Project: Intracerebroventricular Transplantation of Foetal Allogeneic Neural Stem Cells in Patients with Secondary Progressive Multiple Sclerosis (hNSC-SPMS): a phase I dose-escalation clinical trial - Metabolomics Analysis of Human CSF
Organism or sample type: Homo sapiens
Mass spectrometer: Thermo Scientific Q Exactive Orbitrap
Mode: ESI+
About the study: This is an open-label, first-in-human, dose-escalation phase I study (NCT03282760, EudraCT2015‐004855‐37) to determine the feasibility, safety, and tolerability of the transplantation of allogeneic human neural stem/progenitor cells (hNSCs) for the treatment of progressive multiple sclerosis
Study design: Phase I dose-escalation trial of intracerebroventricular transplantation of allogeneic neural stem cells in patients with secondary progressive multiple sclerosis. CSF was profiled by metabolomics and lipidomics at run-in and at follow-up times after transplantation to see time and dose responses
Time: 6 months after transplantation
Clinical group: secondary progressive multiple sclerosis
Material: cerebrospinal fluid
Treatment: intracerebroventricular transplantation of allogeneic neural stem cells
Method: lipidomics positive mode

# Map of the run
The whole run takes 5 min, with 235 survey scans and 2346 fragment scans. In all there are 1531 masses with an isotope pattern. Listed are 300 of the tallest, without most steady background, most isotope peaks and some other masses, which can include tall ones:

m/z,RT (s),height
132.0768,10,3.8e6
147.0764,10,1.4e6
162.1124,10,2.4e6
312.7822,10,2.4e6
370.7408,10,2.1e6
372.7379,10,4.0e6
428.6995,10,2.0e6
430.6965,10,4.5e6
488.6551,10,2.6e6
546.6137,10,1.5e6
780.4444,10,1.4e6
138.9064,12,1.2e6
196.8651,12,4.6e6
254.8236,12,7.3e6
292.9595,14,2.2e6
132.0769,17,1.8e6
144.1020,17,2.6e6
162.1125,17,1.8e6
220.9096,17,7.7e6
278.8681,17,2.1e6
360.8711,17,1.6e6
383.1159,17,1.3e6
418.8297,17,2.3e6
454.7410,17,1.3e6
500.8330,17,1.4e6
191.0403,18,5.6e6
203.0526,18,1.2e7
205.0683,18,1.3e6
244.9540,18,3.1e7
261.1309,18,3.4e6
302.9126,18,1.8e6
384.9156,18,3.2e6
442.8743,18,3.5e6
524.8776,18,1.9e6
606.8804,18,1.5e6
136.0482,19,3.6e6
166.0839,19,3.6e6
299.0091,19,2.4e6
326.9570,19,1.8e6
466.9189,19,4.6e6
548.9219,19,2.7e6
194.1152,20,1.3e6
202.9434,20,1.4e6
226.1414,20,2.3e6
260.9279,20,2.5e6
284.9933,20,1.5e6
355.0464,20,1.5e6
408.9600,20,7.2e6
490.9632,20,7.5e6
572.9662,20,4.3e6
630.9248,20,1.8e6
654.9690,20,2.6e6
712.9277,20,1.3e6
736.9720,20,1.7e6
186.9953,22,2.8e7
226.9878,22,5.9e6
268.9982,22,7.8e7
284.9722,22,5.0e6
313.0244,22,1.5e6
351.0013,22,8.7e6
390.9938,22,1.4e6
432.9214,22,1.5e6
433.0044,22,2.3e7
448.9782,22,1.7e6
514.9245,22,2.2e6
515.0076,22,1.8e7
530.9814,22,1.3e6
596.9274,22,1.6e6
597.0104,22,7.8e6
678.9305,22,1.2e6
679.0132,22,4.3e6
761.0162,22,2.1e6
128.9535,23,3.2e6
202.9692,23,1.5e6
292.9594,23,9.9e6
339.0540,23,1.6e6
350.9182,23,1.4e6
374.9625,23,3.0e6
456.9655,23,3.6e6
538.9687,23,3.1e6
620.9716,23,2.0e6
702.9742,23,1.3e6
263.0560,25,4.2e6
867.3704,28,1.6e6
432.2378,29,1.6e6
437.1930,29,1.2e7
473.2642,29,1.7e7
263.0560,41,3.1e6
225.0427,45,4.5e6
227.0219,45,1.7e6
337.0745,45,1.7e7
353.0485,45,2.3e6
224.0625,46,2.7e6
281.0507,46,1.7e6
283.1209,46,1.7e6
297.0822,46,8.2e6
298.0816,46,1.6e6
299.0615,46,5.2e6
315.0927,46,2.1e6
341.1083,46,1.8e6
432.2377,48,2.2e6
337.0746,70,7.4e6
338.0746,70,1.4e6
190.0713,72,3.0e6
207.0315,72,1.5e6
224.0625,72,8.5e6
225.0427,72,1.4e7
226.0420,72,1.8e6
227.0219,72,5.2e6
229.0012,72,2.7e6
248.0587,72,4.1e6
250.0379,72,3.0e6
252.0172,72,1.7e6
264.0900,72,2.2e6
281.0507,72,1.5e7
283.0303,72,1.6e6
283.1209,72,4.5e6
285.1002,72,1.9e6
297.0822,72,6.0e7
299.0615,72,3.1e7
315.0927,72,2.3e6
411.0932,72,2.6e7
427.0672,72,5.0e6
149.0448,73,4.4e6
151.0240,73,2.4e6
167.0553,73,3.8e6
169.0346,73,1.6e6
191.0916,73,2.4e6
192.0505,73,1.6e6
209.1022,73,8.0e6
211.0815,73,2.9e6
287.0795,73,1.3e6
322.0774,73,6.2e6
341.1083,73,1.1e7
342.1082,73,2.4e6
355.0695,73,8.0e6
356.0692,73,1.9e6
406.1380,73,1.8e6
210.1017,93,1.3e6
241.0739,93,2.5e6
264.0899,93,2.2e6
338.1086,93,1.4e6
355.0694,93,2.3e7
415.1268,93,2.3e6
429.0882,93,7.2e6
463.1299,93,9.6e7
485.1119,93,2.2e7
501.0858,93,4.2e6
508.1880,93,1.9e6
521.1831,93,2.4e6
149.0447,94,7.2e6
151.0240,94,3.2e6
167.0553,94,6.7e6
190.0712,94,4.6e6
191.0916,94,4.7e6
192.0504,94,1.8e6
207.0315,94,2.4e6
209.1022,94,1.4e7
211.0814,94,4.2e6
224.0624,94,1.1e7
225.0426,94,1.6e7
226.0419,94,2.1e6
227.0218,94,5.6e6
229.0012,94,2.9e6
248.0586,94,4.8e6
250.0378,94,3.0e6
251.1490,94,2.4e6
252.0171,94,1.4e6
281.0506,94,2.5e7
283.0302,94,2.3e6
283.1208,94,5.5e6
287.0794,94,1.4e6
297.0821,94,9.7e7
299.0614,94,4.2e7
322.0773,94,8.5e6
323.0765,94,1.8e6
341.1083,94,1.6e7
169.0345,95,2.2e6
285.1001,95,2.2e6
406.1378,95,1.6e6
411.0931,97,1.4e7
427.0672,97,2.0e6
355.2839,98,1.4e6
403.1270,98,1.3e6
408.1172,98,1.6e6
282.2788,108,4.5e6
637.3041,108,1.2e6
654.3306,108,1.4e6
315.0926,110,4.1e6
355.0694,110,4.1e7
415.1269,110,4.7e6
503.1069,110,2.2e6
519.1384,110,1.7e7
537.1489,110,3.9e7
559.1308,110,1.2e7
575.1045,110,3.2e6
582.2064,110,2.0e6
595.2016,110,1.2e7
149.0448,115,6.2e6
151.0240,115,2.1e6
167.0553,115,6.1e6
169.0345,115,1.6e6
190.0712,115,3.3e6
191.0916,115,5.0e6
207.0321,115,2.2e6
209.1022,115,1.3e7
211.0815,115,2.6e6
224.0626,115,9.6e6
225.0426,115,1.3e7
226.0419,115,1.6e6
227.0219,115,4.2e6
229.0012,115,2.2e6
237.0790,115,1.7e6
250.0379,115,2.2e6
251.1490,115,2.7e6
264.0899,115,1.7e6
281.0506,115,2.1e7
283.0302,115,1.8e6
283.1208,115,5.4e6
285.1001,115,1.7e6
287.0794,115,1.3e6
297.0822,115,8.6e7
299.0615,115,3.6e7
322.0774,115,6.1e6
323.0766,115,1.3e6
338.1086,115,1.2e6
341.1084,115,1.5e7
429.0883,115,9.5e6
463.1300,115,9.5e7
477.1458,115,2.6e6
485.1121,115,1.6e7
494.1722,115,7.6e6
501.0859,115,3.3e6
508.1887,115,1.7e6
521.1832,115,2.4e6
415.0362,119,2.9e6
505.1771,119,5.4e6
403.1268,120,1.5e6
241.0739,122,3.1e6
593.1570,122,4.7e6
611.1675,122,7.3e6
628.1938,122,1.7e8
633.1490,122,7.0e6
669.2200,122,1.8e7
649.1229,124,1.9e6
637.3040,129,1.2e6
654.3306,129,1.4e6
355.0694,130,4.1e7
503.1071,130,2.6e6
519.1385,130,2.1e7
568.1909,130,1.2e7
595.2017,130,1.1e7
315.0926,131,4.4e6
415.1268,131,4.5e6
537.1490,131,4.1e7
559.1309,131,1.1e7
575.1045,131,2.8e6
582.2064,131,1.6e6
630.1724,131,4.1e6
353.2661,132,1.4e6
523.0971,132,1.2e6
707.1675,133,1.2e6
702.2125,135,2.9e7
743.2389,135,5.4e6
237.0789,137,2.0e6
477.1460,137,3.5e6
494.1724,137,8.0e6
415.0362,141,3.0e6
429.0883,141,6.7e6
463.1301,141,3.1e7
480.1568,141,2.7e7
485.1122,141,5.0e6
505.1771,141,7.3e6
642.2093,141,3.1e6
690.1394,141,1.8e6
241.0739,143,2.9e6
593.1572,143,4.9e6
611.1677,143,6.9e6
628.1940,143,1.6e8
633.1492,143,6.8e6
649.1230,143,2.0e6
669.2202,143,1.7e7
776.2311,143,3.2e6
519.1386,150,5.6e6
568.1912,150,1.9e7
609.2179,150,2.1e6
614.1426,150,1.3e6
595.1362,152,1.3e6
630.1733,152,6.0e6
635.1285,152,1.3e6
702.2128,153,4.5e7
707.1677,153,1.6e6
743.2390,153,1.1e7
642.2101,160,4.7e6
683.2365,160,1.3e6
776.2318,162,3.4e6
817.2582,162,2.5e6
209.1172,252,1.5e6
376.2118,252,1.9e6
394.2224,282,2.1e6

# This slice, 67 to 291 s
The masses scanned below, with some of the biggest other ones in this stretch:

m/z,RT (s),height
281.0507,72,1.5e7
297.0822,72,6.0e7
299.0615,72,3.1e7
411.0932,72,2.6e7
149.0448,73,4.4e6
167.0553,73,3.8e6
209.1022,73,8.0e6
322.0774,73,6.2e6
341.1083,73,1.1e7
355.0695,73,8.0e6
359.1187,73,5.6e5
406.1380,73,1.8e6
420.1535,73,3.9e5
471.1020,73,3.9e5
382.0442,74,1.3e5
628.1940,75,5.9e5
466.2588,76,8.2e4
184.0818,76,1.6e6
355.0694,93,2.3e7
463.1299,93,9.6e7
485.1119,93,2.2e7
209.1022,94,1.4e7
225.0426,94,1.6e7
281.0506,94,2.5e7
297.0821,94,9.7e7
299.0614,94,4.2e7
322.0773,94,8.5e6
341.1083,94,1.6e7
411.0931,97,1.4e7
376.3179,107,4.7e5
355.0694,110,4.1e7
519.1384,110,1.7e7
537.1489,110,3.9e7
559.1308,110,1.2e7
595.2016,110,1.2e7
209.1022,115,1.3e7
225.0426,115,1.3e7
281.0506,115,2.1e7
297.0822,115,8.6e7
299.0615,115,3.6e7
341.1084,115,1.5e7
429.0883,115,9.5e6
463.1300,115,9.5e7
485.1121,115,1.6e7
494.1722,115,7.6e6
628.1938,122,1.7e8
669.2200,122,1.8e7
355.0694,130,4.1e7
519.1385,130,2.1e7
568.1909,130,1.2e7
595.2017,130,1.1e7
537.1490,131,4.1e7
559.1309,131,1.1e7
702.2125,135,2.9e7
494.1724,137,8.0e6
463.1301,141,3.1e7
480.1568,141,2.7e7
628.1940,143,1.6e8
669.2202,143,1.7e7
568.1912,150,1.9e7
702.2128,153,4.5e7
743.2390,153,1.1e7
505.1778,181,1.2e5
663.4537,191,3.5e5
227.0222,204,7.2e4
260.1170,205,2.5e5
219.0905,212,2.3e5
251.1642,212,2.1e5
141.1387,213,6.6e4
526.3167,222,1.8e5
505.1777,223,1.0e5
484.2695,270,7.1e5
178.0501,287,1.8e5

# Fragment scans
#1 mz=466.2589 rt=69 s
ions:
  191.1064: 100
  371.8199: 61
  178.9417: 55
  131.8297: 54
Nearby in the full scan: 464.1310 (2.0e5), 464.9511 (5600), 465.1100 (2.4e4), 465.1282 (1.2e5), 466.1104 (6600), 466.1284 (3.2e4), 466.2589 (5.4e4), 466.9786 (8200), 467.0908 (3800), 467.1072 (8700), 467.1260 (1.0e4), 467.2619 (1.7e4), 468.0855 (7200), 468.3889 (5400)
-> Ion formula probably C28H36NO5+. Much of the strong signal is not assigned to this ion.

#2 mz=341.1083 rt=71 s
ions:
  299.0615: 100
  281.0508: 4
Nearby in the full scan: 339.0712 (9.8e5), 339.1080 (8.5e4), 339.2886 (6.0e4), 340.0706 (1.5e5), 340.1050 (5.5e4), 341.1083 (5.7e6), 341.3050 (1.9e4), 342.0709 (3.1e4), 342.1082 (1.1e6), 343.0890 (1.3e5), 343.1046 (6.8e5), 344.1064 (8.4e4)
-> Likely siloxane background ion.

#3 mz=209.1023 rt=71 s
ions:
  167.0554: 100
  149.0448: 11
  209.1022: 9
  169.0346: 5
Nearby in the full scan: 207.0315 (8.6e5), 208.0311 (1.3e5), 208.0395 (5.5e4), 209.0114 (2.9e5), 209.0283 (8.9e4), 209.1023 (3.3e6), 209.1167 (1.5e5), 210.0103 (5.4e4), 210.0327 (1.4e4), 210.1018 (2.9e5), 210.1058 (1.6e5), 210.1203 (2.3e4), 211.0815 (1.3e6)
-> Ion formula probably C8H17O6+.
Structure candidates for C8H16O6 [M+H]+, most likely first:
propan-2-yl (2S,3R,4R)-2,3,4,5-tetrahydroxypentanoate, CC(C)OC(=O)C(O)C(O)C(O)CO (0.19)
something else (0.81)
Peak assignments:
209.1022 C8H17O6+ (precursor)
167.0554 C5H11O6+ loss of C3H6
149.0448 C5H9O5+ loss of C3H8O

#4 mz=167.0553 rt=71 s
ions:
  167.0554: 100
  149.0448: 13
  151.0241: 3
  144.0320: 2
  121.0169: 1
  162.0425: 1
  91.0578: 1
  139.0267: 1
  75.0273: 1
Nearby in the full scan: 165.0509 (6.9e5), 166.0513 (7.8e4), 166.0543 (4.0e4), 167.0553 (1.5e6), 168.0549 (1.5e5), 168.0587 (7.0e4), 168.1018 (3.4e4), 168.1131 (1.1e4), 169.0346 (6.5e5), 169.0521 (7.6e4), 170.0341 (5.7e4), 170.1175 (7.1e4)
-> Comes out with scan 3, whose fragments include this mass, so it may be a piece formed before the scan. From this scan alone: [M+H]+ of C5H10O6; best candidate, uncertain: Xylonic acid, O=C(O)C(O)C(O)C(O)CO.
Structure candidates for C5H10O6 [M+H]+, most likely first:
Xylonic acid, O=C(O)C(O)C(O)C(O)CO (0.70)
something else (0.30)
Peak assignments:
167.0554 C5H11O6+ (precursor)
151.0241 C4H7O6+ loss of CH4
149.0448 C5H9O5+ loss of H2O

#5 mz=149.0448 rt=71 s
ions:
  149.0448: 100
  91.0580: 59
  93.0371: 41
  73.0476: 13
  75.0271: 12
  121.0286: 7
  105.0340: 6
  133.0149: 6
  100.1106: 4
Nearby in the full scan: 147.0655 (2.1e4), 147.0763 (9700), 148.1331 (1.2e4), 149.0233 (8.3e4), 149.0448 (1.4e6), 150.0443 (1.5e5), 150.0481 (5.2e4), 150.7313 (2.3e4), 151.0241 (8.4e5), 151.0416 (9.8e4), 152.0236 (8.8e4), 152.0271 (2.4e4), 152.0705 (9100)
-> Elutes with scan 4, which has this ion among its fragments, so it may be a piece formed before the scan. From this scan alone: Composition C5H9O5+; not identified further. This ion alone may not settle the call.

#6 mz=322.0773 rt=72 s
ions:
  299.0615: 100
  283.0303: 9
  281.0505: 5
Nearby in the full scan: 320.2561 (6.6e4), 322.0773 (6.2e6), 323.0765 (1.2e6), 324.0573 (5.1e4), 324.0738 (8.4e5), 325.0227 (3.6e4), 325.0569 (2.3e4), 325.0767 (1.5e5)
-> Likely siloxane background ion.

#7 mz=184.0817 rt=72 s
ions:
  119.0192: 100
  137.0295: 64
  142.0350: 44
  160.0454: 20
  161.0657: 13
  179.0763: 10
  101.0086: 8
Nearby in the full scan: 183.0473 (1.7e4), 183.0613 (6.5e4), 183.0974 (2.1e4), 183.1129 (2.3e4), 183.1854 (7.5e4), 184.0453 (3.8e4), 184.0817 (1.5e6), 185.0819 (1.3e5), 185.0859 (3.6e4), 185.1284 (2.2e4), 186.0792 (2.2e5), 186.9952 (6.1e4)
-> Reads as magnesium adduct ion (MgC7H14NO3+).

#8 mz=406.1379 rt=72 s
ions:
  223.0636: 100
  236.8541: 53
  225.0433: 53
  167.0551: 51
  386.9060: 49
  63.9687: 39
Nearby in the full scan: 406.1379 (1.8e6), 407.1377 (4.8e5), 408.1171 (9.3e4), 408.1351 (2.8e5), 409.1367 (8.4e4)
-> Likely siloxane background ion.

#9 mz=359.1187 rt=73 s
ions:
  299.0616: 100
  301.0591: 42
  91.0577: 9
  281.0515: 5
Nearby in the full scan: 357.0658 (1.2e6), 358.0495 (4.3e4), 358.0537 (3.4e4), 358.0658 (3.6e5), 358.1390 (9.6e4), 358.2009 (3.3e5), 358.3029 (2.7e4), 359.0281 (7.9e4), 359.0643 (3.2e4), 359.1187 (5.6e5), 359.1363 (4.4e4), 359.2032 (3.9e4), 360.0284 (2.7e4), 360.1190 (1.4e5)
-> Likely siloxane background ion.

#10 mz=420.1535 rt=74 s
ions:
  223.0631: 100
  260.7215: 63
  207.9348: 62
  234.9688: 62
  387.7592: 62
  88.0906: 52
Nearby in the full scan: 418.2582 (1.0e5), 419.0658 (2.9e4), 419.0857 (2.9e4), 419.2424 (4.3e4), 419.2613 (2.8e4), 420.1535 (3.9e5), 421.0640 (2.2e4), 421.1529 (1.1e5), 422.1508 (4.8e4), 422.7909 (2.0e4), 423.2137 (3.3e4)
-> Likely siloxane background ion. A better scan would help confirm this.

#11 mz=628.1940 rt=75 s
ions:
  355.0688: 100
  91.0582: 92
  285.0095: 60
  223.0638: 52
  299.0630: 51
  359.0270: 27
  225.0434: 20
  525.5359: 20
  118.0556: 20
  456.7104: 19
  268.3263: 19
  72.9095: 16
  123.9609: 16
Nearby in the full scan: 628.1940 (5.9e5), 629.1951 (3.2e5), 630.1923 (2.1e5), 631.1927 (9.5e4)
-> Likely siloxane background ion.

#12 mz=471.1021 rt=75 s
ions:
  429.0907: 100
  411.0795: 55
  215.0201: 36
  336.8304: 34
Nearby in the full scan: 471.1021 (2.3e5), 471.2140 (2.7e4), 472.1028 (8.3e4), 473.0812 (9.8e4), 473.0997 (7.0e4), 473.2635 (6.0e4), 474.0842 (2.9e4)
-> Likely siloxane background ion. A better scan would help confirm this.

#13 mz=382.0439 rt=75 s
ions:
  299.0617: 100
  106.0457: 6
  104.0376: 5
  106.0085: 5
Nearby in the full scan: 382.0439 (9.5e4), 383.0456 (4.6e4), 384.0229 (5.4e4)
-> Likely siloxane background ion. A better scan would help confirm this.

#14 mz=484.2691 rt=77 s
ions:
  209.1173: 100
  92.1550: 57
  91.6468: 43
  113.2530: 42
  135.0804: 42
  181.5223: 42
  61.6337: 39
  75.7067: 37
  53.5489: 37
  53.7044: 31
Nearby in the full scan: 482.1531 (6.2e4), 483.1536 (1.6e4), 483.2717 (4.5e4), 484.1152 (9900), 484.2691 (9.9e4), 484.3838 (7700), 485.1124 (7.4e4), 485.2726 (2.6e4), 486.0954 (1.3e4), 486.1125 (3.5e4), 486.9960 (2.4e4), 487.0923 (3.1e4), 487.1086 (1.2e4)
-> Ion formula probably C28H38NO6+. Much of the strong signal is not assigned to this ion.

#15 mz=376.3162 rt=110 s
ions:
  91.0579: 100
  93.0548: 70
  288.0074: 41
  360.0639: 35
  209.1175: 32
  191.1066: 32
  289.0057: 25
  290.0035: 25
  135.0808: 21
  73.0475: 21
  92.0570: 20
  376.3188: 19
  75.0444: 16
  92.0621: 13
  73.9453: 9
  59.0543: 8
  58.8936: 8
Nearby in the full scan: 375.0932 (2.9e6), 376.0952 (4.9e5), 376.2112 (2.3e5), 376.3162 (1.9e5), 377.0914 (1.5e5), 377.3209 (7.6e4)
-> No confident match or formula. The spectrum may be mixed.

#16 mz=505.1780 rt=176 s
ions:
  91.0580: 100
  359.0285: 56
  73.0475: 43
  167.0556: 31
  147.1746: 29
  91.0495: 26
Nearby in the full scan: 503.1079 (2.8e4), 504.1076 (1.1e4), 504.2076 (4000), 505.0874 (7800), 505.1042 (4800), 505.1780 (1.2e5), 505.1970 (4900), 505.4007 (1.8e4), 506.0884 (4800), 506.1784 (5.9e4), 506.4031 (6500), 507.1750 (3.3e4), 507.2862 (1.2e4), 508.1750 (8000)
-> Likely siloxane background ion.

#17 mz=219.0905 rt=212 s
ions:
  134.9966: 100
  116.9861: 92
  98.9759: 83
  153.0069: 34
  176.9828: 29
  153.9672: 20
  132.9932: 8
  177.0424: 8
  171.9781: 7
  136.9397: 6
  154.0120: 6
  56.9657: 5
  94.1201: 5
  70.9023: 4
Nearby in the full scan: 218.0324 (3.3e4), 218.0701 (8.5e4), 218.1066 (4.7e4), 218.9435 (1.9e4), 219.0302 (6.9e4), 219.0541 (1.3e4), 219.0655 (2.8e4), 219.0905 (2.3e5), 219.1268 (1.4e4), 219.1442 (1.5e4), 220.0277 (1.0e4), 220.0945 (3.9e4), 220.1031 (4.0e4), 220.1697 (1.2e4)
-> Reads as calcium adduct ion (CaC8H19O4+).

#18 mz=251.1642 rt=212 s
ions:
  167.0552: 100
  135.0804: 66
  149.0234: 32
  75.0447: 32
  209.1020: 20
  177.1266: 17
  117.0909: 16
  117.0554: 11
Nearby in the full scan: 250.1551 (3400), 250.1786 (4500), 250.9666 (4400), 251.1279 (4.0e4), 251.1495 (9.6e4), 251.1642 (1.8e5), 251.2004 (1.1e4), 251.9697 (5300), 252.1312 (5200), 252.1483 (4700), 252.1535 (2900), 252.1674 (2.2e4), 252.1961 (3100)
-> Ion formula probably C15H23O3+. Much of the strong signal is not assigned to this ion.

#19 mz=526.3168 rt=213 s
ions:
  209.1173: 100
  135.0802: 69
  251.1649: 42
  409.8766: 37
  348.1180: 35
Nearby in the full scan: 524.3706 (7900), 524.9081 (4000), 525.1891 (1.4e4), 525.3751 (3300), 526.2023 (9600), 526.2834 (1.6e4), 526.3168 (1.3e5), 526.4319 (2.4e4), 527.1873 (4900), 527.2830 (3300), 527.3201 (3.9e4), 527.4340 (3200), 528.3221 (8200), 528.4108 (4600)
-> Ion C31H44NO6+, likely [M+NH4]+ of C31H40O6; structure open. Likely class: Benzene and substituted derivatives. A better scan would help confirm this.
Structure candidates for C31H40O6 [M+NH4]+, most likely first:
CC(C)OCC(O)COc1ccc(C(C)(C)c2ccc(OCC(O)COCc3ccccc3)cc2)cc1 (in silico) (0.17)
something else (0.83)
Peak assignments:
251.1649 C15H23O3+
209.1173 C12H17O3+
135.0802 C9H11O+

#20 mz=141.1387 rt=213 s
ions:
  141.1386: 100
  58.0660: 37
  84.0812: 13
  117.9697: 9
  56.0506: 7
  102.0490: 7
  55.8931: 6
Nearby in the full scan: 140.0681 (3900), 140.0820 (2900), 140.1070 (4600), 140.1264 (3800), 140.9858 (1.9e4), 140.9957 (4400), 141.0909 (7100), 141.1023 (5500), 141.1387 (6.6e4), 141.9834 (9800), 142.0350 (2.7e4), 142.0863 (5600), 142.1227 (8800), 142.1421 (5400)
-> Composition C8H17N2+; not identified further. A better scan would help confirm this.
Structure candidates for C8H16N2 [M+H]+, most likely first:
N'-pent-4-ynylpropane-1,3-diamine, C#CCCCNCCCN (0.12)
something else (0.88)
Peak assignments:
141.1386 C8H17N2+ (precursor)
84.0812 C5H10N+ loss of C3H7N
58.0660 C3H8N+ loss of C5H9N
56.0506 C3H6N+ loss of C5H11N

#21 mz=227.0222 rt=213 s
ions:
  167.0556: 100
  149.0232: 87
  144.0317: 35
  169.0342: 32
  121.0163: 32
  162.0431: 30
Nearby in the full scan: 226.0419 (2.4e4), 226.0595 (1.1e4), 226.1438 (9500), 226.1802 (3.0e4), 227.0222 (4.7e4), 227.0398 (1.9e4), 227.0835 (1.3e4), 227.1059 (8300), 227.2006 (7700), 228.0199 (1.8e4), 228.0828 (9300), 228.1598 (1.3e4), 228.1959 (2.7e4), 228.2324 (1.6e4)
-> Likely siloxane background ion. The spectrum may be mixed.

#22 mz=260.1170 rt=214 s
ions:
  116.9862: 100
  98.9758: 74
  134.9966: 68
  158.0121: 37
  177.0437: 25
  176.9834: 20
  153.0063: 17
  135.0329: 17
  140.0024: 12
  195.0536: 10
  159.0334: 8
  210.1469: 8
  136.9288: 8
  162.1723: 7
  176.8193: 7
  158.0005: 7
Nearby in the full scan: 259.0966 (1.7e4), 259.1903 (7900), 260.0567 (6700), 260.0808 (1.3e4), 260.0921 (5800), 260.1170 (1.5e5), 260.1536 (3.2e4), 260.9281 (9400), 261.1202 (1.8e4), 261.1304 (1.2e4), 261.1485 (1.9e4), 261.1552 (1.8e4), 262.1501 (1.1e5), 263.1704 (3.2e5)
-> Reads as calcium adduct ion (CaC10H22NO4+).

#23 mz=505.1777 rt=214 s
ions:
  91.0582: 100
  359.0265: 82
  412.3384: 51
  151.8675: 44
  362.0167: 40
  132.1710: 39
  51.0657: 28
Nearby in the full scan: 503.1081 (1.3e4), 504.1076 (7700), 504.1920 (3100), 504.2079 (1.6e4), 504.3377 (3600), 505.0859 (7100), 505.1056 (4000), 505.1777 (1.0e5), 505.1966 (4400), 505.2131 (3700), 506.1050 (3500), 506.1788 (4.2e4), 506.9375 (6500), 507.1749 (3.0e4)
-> Likely siloxane background ion. A better scan would help confirm this.

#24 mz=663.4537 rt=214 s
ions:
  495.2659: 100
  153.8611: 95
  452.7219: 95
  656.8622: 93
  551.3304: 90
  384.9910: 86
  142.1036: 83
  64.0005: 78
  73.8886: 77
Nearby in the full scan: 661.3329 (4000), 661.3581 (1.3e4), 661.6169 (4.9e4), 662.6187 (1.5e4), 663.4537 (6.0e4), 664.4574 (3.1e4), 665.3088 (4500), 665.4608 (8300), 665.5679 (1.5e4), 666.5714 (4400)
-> [M+H]+ of C42H63O4P; best candidate, uncertain: Tris(2,4-di-tert-butylphenyl)phosphate, CC(C)(C)c1ccc(OP(=O)(Oc2ccc(C(C)(C)C)cc2C(C)(C)C)Oc2ccc(C(C)(C)C)cc2C(C)(C)C)c(C(C)(C)C)c1. Much of the strong signal is not assigned to this ion.

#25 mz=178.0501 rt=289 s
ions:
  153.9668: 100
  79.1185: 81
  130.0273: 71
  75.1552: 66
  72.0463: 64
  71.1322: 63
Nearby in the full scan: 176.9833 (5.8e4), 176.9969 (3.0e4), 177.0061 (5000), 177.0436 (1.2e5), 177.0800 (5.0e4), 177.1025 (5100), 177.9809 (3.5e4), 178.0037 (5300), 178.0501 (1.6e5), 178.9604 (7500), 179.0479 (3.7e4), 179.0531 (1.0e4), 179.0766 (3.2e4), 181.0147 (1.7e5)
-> Ion formula probably C9H8NO3+. Much of the strong signal is not assigned to this ion.

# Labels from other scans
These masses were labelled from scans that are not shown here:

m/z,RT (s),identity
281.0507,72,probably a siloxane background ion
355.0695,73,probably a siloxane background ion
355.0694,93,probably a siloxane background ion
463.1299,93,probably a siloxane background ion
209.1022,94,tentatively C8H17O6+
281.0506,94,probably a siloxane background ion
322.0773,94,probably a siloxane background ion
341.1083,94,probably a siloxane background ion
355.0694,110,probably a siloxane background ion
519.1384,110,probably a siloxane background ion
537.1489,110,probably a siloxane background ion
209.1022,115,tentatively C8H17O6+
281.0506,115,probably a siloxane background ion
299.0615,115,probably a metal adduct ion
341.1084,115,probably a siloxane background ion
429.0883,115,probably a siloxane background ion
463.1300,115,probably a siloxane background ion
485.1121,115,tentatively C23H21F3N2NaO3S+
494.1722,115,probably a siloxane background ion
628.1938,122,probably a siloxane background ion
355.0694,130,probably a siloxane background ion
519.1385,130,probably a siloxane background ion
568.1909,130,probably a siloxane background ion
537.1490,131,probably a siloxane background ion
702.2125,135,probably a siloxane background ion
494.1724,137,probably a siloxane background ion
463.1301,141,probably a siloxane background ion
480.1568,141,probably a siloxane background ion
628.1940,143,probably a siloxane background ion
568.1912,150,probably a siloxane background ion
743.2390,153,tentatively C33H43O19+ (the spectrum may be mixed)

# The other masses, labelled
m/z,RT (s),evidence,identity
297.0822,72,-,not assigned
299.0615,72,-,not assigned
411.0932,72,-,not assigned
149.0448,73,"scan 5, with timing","C5H9O5+, probably an in-source fragment of the molecule that gives 167.0553 (tentatively Xylonic acid)"
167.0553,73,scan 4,"tentatively Xylonic acid, C5H10O6 [M+H]+"
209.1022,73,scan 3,tentatively C8H17O6+
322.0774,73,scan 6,probably a siloxane background ion
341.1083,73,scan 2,probably a siloxane background ion
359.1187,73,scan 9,probably a siloxane background ion
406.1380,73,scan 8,probably a siloxane background ion
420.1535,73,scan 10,probably a siloxane background ion
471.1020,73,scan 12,probably a siloxane background ion
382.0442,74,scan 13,probably a siloxane background ion
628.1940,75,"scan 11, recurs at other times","probably a siloxane background ion (perhaps background, or a peak's tail)"
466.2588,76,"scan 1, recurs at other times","tentatively C28H36NO5+ (the spectrum may be mixed) (perhaps background, or a peak's tail)"
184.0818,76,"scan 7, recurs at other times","probably a magnesium adduct ion (perhaps background, or a peak's tail)"
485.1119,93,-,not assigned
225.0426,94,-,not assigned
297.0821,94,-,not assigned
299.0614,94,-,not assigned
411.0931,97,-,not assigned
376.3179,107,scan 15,not assigned
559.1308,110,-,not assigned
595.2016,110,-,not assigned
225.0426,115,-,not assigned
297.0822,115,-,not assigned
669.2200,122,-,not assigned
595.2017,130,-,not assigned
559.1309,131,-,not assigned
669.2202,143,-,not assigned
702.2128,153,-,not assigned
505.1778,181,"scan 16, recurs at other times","probably a siloxane background ion (perhaps background, or a peak's tail)"
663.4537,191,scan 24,"tentatively Tris(2,4-di-tert-butylphenyl)phosphate, C42H63O4P [M+H]+ (the spectrum may be mixed), usually a lab contaminant"
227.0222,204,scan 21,probably a siloxane background ion
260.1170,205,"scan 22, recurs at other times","probably a calcium adduct ion (perhaps background, or a peak's tail)"
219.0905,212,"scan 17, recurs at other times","probably a calcium adduct ion (perhaps background, or a peak's tail)"
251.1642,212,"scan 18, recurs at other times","tentatively C15H23O3+ (the spectrum may be mixed) (perhaps background, or a peak's tail)"
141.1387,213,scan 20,probably C8H17N2+
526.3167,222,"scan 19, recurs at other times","probably C31H40O6 [M+NH4]+ (perhaps background, or a peak's tail)"
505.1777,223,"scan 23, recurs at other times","probably a siloxane background ion (perhaps background, or a peak's tail)"
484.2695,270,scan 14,tentatively C28H38NO6+ (the spectrum may be mixed)
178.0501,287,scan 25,tentatively C9H8NO3+ (the spectrum may be mixed)

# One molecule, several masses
- At 73 s, 2 masses probably come from one molecule, tentatively Xylonic acid (C5H10O6): 167.0553 [M+H]+ and 149.0448 fragment.